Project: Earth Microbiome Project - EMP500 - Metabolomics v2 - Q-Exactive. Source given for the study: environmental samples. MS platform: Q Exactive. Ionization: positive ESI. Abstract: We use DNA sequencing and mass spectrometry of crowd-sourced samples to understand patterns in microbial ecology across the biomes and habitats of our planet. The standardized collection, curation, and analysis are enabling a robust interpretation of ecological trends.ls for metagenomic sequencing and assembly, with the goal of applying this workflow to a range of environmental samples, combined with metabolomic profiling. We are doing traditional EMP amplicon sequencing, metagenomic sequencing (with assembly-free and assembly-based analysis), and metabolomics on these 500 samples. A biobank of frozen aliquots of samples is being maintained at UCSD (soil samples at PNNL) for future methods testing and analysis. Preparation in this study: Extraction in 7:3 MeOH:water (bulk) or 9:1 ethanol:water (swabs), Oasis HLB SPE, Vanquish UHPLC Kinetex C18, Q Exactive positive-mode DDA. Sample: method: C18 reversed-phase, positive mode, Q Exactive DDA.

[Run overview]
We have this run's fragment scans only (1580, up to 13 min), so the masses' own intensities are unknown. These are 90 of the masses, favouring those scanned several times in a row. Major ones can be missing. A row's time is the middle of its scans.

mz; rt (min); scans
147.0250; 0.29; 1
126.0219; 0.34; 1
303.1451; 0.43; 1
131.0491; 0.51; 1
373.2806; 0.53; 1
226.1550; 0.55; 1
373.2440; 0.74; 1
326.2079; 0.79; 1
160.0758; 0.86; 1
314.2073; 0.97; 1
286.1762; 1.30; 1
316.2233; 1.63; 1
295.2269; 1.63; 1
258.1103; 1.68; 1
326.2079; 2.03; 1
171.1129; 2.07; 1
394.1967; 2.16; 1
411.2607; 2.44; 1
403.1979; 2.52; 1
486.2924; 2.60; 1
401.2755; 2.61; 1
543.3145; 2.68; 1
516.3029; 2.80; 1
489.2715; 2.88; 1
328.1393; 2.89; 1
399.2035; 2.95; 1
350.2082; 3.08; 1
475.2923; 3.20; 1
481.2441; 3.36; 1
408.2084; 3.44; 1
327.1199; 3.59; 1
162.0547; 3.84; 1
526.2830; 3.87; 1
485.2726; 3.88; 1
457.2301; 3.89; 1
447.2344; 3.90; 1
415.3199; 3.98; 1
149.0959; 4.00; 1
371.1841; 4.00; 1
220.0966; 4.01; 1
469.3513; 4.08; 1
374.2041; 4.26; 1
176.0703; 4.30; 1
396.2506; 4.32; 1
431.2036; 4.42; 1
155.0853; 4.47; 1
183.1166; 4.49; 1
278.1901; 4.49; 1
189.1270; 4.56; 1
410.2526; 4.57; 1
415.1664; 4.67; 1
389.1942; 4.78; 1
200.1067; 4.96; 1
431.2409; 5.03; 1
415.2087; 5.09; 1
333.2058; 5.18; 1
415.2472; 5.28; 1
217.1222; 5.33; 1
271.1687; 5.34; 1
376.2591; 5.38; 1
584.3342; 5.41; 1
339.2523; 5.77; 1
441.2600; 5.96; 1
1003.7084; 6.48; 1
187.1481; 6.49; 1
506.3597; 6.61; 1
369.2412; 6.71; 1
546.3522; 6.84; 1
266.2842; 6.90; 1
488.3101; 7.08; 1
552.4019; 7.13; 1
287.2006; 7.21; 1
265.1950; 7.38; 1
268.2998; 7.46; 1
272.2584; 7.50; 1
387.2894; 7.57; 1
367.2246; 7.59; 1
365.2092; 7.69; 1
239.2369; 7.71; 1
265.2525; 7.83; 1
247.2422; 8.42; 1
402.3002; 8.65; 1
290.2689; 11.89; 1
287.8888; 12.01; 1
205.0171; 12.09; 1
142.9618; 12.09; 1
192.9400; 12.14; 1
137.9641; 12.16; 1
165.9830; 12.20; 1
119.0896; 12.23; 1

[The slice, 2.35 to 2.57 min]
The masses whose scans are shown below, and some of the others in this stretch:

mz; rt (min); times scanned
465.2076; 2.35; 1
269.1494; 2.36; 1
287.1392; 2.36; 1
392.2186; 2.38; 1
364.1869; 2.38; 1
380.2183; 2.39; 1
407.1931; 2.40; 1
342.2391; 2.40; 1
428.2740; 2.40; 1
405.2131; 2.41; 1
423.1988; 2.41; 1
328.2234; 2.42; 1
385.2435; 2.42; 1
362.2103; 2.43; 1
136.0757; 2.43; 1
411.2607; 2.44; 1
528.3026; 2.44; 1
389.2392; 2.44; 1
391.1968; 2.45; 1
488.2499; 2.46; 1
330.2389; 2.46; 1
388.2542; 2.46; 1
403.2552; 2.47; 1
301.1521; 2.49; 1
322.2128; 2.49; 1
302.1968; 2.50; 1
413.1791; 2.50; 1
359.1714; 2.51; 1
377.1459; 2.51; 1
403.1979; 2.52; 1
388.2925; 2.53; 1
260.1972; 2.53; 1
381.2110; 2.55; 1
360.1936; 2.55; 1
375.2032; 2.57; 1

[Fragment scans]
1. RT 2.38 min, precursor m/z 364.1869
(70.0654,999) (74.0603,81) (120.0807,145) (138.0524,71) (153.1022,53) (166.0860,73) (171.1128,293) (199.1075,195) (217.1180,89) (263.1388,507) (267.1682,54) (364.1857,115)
Likely Thr-Pro-Phe, CC(O)C(N)C(=O)N1CCCC1C(=O)NC(Cc1ccccc1)C(=O)O or a close isomer (C18H25N3O5, [M+H]+). (p = 0.73).
Peak formulas, by exact mass:
364.1857 precursor
263.1388 C14H19N2O3+ loss of C4H7NO2
217.1180 C9H17N2O4+ loss of C9H9NO
199.1075 C9H15N2O3+ loss of C9H11NO2
171.1128 C8H15N2O2+ loss of C10H11NO3
166.0860 C9H12NO2+ loss of C9H14N2O3
153.1022 C8H13N2O+
120.0807 C8H10N+
74.0603 C3H8NO+
70.0654 C4H8N+

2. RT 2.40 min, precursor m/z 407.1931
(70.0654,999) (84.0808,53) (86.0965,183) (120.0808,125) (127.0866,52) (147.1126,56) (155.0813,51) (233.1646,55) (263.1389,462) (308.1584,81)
Ion C19H27N4O6+, likely [M+H]+ of C19H26N4O6; structure open. (p = 0.98).
Peak formulas, by exact mass:
263.1389 C14H19N2O3+ loss of C5H8N2O3
233.1646 C14H21N2O+ loss of C5H6N2O5
155.0813 C7H11N2O2+
147.1126 C6H15N2O2+
127.0866 C6H11N2O+
120.0808 C8H10N+
86.0965 C5H12N+
84.0808 C5H10N+
70.0654 C4H8N+
Possible structures for C19H26N4O6 [M+H]+ (probability):
0.15 NC(CO)C(=O)NCC(=O)N1CCCC1C(=O)NC(Cc1ccccc1)C(=O)O (in silico)
0.85 other

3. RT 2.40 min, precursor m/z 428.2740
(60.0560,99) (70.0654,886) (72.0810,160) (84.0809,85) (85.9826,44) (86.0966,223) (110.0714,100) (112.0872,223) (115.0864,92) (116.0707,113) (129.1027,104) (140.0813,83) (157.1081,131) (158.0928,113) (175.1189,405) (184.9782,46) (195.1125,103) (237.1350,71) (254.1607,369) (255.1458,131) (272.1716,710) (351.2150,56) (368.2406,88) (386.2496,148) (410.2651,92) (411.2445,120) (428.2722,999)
Ion C17H34N9O4+, likely [M+H]+ of C17H33N9O4; structure open. (p = 0.95). Likely class: Polypeptides.
Peak formulas, by exact mass:
428.2722 precursor
386.2496 C16H32N7O4+ loss of CH2N2
368.2406 C16H30N7O3+ loss of CH4N2O
351.2150 C16H27N6O3+ loss of CH7N3O
272.1716 C11H22N5O3+ loss of C6H12N4O
255.1458 C11H19N4O3+ loss of C6H15N5O
254.1607 C11H20N5O2+ loss of C6H14N4O2
237.1350 C11H17N4O2+ loss of C6H17N5O2
195.1125 C10H15N2O2+
175.1189 C6H15N4O2+
158.0928 C6H12N3O2+
157.1081 C6H13N4O+
140.0813 C6H10N3O+
129.1027 C6H13N2O+
116.0707 C5H10NO2+
115.0864 C5H11N2O+
112.0872 C5H10N3+
110.0714 C5H8N3+
86.0966 C5H12N+
84.0809 C5H10N+
72.0810 C4H10N+
70.0654 C4H8N+
Possible structures for C17H33N9O4 [M+H]+ (probability):
0.23 Arg-Pro-Arg, NC(N)=NCCCC(N)C(=O)N1CCCC1C(=O)NC(CCCN=C(N)N)C(=O)O
0.09 prolylarginylarginine, NC(N)=NCCCC(NC(=O)C(CCCN=C(N)N)NC(=O)C1CCCN1)C(=O)O
0.04 Arg-Arg-Pro, NC(N)=NCCCC(N)C(=O)NC(CCCN=C(N)N)C(=O)N1CCCC1C(=O)O
0.64 other

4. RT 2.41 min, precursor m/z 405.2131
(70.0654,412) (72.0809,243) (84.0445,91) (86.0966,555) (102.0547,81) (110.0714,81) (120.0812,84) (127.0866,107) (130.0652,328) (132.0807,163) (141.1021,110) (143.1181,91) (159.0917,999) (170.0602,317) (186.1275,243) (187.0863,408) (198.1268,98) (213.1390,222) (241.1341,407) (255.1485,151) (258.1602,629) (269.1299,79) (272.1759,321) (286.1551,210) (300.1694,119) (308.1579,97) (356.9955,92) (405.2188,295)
Tentatively CC(C)C(NC(=O)C(N)Cc1c[nH]c2ccccc12)C(=O)NC(C(=O)O)C(C)O or a related isomer (C20H28N4O5, [M+H]+). (p = 0.51).
Peak formulas, by exact mass:
300.1694 C17H22N3O2+ loss of C3H7NO3
286.1551 C16H20N3O2+ loss of C4H9NO3
272.1759 C16H22N3O+ loss of C4H7NO4
258.1602 C15H20N3O+ loss of C5H9NO4
255.1485 C16H19N2O+ loss of C4H10N2O4
241.1341 C15H17N2O+ loss of C5H12N2O4
213.1390 C14H17N2+ loss of C6H12N2O5
198.1268 C14H16N+
187.0863 C11H11N2O+
186.1275 C13H16N+
170.0602 C11H8NO+
159.0917 C10H11N2+
143.1181 C7H15N2O+
141.1021 C7H13N2O+
132.0807 C9H10N+
130.0652 C9H8N+
127.0866 C6H11N2O+
120.0812 C8H10N+
110.0714 C5H8N3+
102.0547 C4H8NO2+
86.0966 C5H12N+
84.0445 C4H6NO+
72.0809 C4H10N+
70.0654 C4H8N+
Possible structures for C20H28N4O5 [M+H]+ (probability):
0.14 CC(C)C(NC(=O)C(N)Cc1c[nH]c2ccccc12)C(=O)NC(C(=O)O)C(C)O
0.86 other

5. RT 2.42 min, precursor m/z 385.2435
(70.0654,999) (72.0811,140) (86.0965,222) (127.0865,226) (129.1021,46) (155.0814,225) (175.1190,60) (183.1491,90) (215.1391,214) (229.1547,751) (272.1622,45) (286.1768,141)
Ion C18H33N4O5+, likely [M+H]+ of C18H32N4O5; structure open. (p = 0.98).
Peak formulas, by exact mass:
286.1768 C13H24N3O4+ loss of C5H9NO
229.1547 C11H21N2O3+ loss of C7H12N2O2
215.1391 C10H19N2O3+ loss of C8H14N2O2
183.1491 C10H19N2O+
175.1190 C6H15N4O2+
155.0814 C7H11N2O2+
129.1021 C6H13N2O+
127.0865 C6H11N2O+
86.0965 C5H12N+
72.0811 C4H10N+
70.0654 C4H8N+
Possible structures for C18H32N4O5 [M+H]+ (probability):
0.04 CC(C)CC(NC(=O)C1CCCN1C(=O)CNC(=O)C(N)C(C)C)C(=O)O (in silico)
0.04 CCC(C)C(NC(=O)C1CCCN1C(=O)CNC(=O)C(N)C(C)C)C(=O)O (in silico)
0.03 CCC(C)C(NC(=O)C1CCCN1C(=O)C(NC(=O)CN)C(C)C)C(=O)O (in silico)
0.89 other

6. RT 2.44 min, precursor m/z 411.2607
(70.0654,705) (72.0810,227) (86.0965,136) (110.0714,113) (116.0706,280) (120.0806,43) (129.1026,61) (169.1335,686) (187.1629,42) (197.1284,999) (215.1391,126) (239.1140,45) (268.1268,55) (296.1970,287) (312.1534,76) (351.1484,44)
Ion C20H35N4O5+, likely [M+H]+ of C20H34N4O5; structure open. (p = 0.97). Likely class: Polypeptides.
Peak formulas, by exact mass:
296.1970 C15H26N3O3+ loss of C5H9NO2
239.1140 C10H15N4O3+ loss of C10H20O2
215.1391 C10H19N2O3+ loss of C10H16N2O2
197.1284 C10H17N2O2+
169.1335 C9H17N2O+
129.1026 C6H13N2O+
120.0806 C8H10N+
116.0706 C5H10NO2+
110.0714 C5H8N3+
86.0965 C5H12N+
72.0810 C4H10N+
70.0654 C4H8N+
Possible structures for C20H34N4O5 [M+H]+ (probability):
0.21 CC(C)C(N)C(=O)N1CCCC1C(=O)NC(C(=O)N1CCCC1C(=O)O)C(C)C (in silico)
0.04 Pro-Val-Val-Pro, CC(C)C(NC(=O)C1CCCN1)C(=O)NC(C(=O)N1CCCC1C(=O)O)C(C)C
0.75 other

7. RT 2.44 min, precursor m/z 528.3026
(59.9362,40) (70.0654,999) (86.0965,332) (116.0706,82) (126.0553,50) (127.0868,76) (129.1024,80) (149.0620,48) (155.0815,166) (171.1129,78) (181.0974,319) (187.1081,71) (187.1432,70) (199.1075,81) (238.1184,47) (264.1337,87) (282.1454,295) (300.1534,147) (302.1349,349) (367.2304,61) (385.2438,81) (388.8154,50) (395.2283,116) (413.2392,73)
Best ion formula, uncertain: C24H42N5O8+. (p = 0.74).
Peak formulas, by exact mass:
413.2392 C19H33N4O6+ loss of C5H9NO2
395.2283 C19H31N4O5+ loss of C5H11NO3
385.2438 C18H33N4O5+ loss of C6H9NO3
302.1349 C12H20N3O6+
282.1454 C13H20N3O4+
264.1337 C13H18N3O3+
238.1184 C11H16N3O3+
199.1075 C9H15N2O3+
187.1432 C9H19N2O2+
187.1081 C8H15N2O3+
181.0974 C9H13N2O2+
171.1129 C8H15N2O2+
155.0815 C7H11N2O2+
129.1024 C6H13N2O+
127.0868 C6H11N2O+
126.0553 C6H8NO2+
116.0706 C5H10NO2+
86.0965 C5H12N+
70.0654 C4H8N+

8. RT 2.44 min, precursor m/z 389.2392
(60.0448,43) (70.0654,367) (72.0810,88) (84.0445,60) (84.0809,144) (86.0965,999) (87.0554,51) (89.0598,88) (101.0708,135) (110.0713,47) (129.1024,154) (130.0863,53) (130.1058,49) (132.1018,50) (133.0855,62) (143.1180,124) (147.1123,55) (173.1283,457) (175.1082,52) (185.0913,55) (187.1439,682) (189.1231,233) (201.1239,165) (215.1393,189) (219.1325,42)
Ion C17H33N4O6+, likely [M+H]+ of C17H32N4O6; structure open. (p = 0.91). Likely class: Polypeptides.
Peak formulas, by exact mass:
215.1393 C10H19N2O3+ loss of C7H14N2O3
201.1239 C9H17N2O3+ loss of C8H16N2O3
189.1231 C8H17N2O3+
187.1439 C9H19N2O2+
185.0913 C8H13N2O3+
175.1082 C7H15N2O3+
173.1283 C8H17N2O2+
147.1123 C6H15N2O2+
143.1180 C7H15N2O+
133.0855 C6H13O3+
132.1018 C6H14NO2+
130.0863 C6H12NO2+
129.1024 C6H13N2O+
110.0713 C5H8N3+
101.0708 C4H9N2O+
89.0598 C4H9O2+
87.0554 C3H7N2O+
86.0965 C5H12N+
84.0809 C5H10N+
84.0445 C4H6NO+
72.0810 C4H10N+
70.0654 C4H8N+
60.0448 C2H6NO+

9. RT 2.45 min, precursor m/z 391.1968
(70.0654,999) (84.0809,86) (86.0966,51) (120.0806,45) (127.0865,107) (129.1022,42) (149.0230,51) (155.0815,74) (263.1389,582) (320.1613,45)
Ion C19H27N4O5+, likely [M+H]+ of C19H26N4O5; structure open. (p = 0.99). Likely class: Polypeptides.
Peak formulas, by exact mass:
320.1613 C16H22N3O4+ loss of C3H5NO
263.1389 C14H19N2O3+ loss of C5H8N2O2
155.0815 C7H11N2O2+
149.0230 C8H5O3+
129.1022 C6H13N2O+
127.0865 C6H11N2O+
120.0806 C8H10N+
86.0966 C5H12N+
84.0809 C5H10N+
70.0654 C4H8N+
Possible structures for C19H26N4O5 [M+H]+ (probability):
0.20 CC(N)C(=O)NCC(=O)N1CCCC1C(=O)NC(Cc1ccccc1)C(=O)O (in silico)
0.80 other

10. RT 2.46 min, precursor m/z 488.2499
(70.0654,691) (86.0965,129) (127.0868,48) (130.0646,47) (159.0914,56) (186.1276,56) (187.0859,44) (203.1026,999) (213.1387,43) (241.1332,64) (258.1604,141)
Ion C24H34N5O6+, likely [M+H]+ of C24H33N5O6; structure open. (p = 0.99).
Peak formulas, by exact mass:
258.1604 C15H20N3O+
241.1332 C15H17N2O+
213.1387 C14H17N2+
203.1026 C8H15N2O4+
187.0859 C11H11N2O+
186.1276 C13H16N+
159.0914 C10H11N2+
130.0646 C9H8N+
127.0868 C6H11N2O+
86.0965 C5H12N+
70.0654 C4H8N+
Possible structures for C24H33N5O6 [M+H]+ (probability):
0.15 CC(C)C(NC(=O)C(N)Cc1c[nH]c2ccccc12)C(=O)N1CCCC1C(=O)NC(CO)C(=O)O (in silico)
0.06 CC(C)C(N)C(=O)NC(Cc1c[nH]c2ccccc12)C(=O)N1CCCC1C(=O)NC(CO)C(=O)O (in silico)
0.79 other

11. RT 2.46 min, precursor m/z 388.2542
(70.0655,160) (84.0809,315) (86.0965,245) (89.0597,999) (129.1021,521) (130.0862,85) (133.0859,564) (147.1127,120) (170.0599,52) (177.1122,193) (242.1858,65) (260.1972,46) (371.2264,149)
The ion is C16H38NO9+. (p = 0.99).
Peak formulas, by exact mass:
371.2264 C16H35O9+ loss of NH3
177.1122 C8H17O4+
133.0859 C6H13O3+
89.0597 C4H9O2+

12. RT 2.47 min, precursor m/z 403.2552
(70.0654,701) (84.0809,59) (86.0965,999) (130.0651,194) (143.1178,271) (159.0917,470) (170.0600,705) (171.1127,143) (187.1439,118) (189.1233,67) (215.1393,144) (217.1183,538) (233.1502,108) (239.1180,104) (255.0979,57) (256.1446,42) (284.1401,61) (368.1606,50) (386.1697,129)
Best ion formula, uncertain: C18H35N4O6+. (p = 0.68).
Peak formulas, by exact mass:
256.1446 C15H18N3O+
233.1502 C10H21N2O4+ loss of C8H14N2O2
217.1183 C9H17N2O4+ loss of C9H18N2O2
215.1393 C10H19N2O3+ loss of C8H16N2O3
189.1233 C8H17N2O3+
187.1439 C9H19N2O2+
171.1127 C8H15N2O2+
170.0600 C11H8NO+
159.0917 C10H11N2+
143.1178 C7H15N2O+
130.0651 C9H8N+
86.0965 C5H12N+
84.0809 C5H10N+
70.0654 C4H8N+

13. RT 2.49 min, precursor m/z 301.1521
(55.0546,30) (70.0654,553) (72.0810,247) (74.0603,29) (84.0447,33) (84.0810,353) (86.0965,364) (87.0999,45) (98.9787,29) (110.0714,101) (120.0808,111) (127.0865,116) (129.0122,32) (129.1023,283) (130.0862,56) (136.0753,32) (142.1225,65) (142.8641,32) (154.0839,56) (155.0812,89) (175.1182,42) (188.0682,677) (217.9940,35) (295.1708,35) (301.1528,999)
Ion C15H22N2NaO3+, likely [M+Na]+ of C15H22N2O3; structure open. (p = 0.80).
Peak formulas, by exact mass:
301.1528 precursor
188.0682 C9H11NNaO2+ loss of C6H11NO
155.0812 C7H11N2O2+ loss of C8H11NaO
154.0839 C6H13NNaO2+ loss of C9H9NO
142.1225 C8H16NO+ loss of C7H6NNaO2
136.0753 C8H10NO+ loss of C7H12NNaO2
130.0862 C6H12NO2+ loss of C9H10NNaO
129.1023 C6H13N2O+ loss of C9H9NaO2
127.0865 C6H11N2O+ loss of C9H11NaO2
120.0808 C8H10N+ loss of C7H12NNaO3
86.0965 C5H12N+
84.0810 C5H10N+
84.0447 C4H6NO+
74.0603 C3H8NO+
72.0810 C4H10N+
70.0654 C4H8N+
55.0546 C4H7+
Possible structures for C15H22N2O3 [M+Na]+ (probability):
0.06 H-Leu-Phe-OH, CC(C)CC(N)C(=O)NC(Cc1ccccc1)C(=O)O
0.05 H-Ile-Phe, CCC(C)C(N)C(=O)NC(Cc1ccccc1)C(=O)O
0.05 Phenylalanylisoleucine, CCC(C)C(NC(=O)C(N)Cc1ccccc1)C(=O)O
0.03 H-Phe-Leu-OH, CC(C)CC(NC(=O)C(N)Cc1ccccc1)C(=O)O
0.81 other

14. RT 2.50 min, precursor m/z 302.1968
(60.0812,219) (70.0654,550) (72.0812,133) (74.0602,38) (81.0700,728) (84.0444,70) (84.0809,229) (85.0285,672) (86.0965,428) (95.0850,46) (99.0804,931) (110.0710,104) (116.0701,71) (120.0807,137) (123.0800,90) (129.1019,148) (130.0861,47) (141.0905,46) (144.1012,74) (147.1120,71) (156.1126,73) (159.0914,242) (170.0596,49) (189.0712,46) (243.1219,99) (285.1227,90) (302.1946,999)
Fragments are those of a acylcarnitine. Mass fits CAR 8:1;O, C15H27NO5, as [M+H]+.
Peak formulas, by exact mass:
302.1946 precursor
243.1219 C12H19O5+ loss of C3H9N
144.1012 C7H14NO2+ loss of C8H14O3
141.0905 C8H13O2+ loss of C7H15NO3
130.0861 C6H12NO2+ loss of C9H16O3
123.0800 C8H11O+ loss of C7H17NO4
120.0807 C8H10N+
116.0701 C5H10NO2+ loss of C10H18O3
99.0804 C6H11O+
95.0850 C7H11+
86.0965 C5H12N+
85.0285 C4H5O2+
84.0809 C5H10N+
84.0444 C4H6NO+
81.0700 C6H9+
74.0602 C3H8NO+
72.0812 C4H10N+
70.0654 C4H8N+
60.0812 C3H10N+

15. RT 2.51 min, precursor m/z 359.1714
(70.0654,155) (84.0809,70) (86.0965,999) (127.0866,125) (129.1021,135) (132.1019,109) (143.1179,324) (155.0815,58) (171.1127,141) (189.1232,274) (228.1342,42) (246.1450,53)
Likely NCC(=O)N1CCCC1C(=O)NC(Cc1c[nH]c2ccccc12)C(=O)O or a close isomer (C18H22N4O4, [M+H]+). (p = 0.72).
Peak formulas, by exact mass:
228.1342 C10H18N3O3+ loss of C8H5NO
189.1232 C8H17N2O3+ loss of C10H6N2O
171.1127 C8H15N2O2+ loss of C10H8N2O2
155.0815 C7H11N2O2+
143.1179 C7H15N2O+
132.1019 C6H14NO2+
129.1021 C6H13N2O+
127.0866 C6H11N2O+
86.0965 C5H12N+
84.0809 C5H10N+
70.0654 C4H8N+

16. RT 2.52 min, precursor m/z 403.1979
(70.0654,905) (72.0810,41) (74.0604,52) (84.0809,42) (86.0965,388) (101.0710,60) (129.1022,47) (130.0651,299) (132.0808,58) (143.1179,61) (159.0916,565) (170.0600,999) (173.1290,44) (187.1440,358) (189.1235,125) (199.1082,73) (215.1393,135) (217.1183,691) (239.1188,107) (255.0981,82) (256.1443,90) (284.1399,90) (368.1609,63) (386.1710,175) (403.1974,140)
Tentatively CC(O)C(NC(=O)C1CCCN1C(=O)C(N)Cc1c[nH]c2ccccc12)C(=O)O or a related isomer (C20H26N4O5, [M+H]+). (p = 0.65). Likely class: Carboxylic acids and derivatives.
Peak formulas, by exact mass:
403.1974 precursor
386.1710 C20H24N3O5+ loss of NH3
368.1609 C20H22N3O4+ loss of H2O + NH3
284.1399 C16H18N3O2+ loss of C4H9NO3
256.1443 C15H18N3O+ loss of C5H9NO4
255.0981 C11H15N2O5+ loss of C9H12N2
239.1188 C15H15N2O+ loss of C5H12N2O4
217.1183 C9H17N2O4+ loss of C11H10N2O
215.1393 C10H19N2O3+ loss of C10H8N2O2
199.1082 C9H15N2O3+
189.1235 C8H17N2O3+
187.1440 C9H19N2O2+
173.1290 C8H17N2O2+
170.0600 C11H8NO+
159.0916 C10H11N2+
143.1179 C7H15N2O+
132.0808 C9H10N+
130.0651 C9H8N+
129.1022 C6H13N2O+
101.0710 C4H9N2O+
86.0965 C5H12N+
84.0809 C5H10N+
74.0604 C3H8NO+
72.0810 C4H10N+
70.0654 C4H8N+

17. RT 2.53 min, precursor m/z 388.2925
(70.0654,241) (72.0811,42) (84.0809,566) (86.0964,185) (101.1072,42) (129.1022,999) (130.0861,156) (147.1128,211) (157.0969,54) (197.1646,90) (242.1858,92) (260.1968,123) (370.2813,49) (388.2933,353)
Ion C18H38N5O4+, likely [M+H]+ of C18H37N5O4; structure open. (p = 0.95).
Peak formulas, by exact mass:
388.2933 precursor
370.2813 C18H36N5O3+ loss of H2O
260.1968 C12H26N3O3+ loss of C6H12N2O
242.1858 C12H24N3O2+ loss of C6H14N2O2
197.1646 C11H21N2O+ loss of C7H17N3O3
157.0969 C7H13N2O2+
147.1128 C6H15N2O2+
130.0861 C6H12NO2+
129.1022 C6H13N2O+
101.1072 C5H13N2+
86.0964 C5H12N+
84.0809 C5H10N+
72.0811 C4H10N+
70.0654 C4H8N+
Possible structures for C18H37N5O4 [M+H]+ (probability):
0.13 lysylleucyllysine, CC(C)CC(NC(=O)C(N)CCCCN)C(=O)NC(CCCCN)C(=O)O
0.04 leucyllysyllysine, CC(C)CC(N)C(=O)NC(CCCCN)C(=O)NC(CCCCN)C(=O)O
0.04 lysylisoleucyllysine, CCC(C)C(NC(=O)C(N)CCCCN)C(=O)NC(CCCCN)C(=O)O
0.79 other

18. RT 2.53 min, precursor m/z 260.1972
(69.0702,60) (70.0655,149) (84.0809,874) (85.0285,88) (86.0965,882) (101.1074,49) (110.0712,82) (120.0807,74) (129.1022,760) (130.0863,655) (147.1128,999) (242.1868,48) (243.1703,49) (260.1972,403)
Ion C12H26N3O3+, likely [M+H]+ of C12H25N3O3; structure open. (p = 0.97).
Peak formulas, by exact mass:
260.1972 precursor
243.1703 C12H23N2O3+ loss of NH3
242.1868 C12H24N3O2+ loss of H2O
147.1128 C6H15N2O2+ loss of C6H11NO
130.0863 C6H12NO2+ loss of C6H14N2O
129.1022 C6H13N2O+ loss of C6H13NO2
120.0807 C8H10N+
110.0712 C5H8N3+
101.1074 C5H13N2+ loss of C7H13NO3
86.0965 C5H12N+ loss of C7H14N2O3
85.0285 C4H5O2+ loss of C8H21N3O
84.0809 C5H10N+ loss of C7H16N2O3
70.0655 C4H8N+ loss of C8H18N2O3
69.0702 C5H9+ loss of C7H17N3O3
Possible structures for C12H25N3O3 [M+H]+ (probability):
0.13 leucyllysine, CC(C)CC(N)C(=O)NC(CCCCN)C(=O)O
0.04 isoleucyl-lysine, CCC(C)C(N)C(=O)NC(CCCCN)C(=O)O
0.83 other

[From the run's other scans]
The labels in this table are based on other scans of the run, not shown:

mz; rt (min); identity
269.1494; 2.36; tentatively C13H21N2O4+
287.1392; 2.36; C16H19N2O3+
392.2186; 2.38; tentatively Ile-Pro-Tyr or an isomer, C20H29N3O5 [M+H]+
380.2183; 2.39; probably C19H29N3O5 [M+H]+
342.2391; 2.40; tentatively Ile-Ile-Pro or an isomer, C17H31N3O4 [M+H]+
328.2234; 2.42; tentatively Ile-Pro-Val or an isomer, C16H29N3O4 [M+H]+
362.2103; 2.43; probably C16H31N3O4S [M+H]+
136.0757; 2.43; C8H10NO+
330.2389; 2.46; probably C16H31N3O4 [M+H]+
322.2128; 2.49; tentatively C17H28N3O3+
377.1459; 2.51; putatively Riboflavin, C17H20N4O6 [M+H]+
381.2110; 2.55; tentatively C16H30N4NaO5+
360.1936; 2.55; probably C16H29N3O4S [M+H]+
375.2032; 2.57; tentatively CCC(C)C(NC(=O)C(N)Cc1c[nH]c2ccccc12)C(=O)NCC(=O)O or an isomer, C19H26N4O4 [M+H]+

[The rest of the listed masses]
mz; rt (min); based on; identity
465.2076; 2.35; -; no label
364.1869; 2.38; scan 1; likely Thr-Pro-Phe or an isomer, C18H25N3O5 [M+H]+
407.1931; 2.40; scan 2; probably C19H26N4O6 [M+H]+
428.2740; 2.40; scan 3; probably C17H33N9O4 [M+H]+
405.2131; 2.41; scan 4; tentatively CC(C)C(NC(=O)C(N)Cc1c[nH]c2ccccc12)C(=O)NC(C(=O)O)C(C)O or an isomer, C20H28N4O5 [M+H]+
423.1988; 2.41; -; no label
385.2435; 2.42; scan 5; probably C18H32N4O5 [M+H]+
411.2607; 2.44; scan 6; probably C20H34N4O5 [M+H]+
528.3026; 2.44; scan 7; tentatively C24H42N5O8+
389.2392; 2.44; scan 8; probably C17H32N4O6 [M+H]+
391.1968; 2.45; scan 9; probably C19H26N4O5 [M+H]+
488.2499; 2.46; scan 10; probably C24H33N5O6 [M+H]+
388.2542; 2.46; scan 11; C16H38NO9+
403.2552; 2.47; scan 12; tentatively C18H35N4O6+
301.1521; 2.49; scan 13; probably C15H22N2O3 [M+Na]+
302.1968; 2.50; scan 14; CAR 8:1;O, C15H27NO5 [M+H]+
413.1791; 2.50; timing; probably [M+Na]+ of the molecule that gives 391.1968 (C19H26N4O5)
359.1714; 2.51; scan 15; likely NCC(=O)N1CCCC1C(=O)NC(Cc1c[nH]c2ccccc12)C(=O)O or an isomer, C18H22N4O4 [M+H]+
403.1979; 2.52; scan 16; tentatively CC(O)C(NC(=O)C1CCCN1C(=O)C(N)Cc1c[nH]c2ccccc12)C(=O)O or an isomer, C20H26N4O5 [M+H]+
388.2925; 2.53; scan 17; probably C18H37N5O4 [M+H]+
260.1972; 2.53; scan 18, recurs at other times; probably C12H25N3O3 [M+H]+ (perhaps background, or a peak's tail)

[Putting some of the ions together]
- At 2.45 min, 2 masses probably come from one molecule, C19H26N4O5: 391.1968 [M+H]+ and 413.1791 [M+Na]+.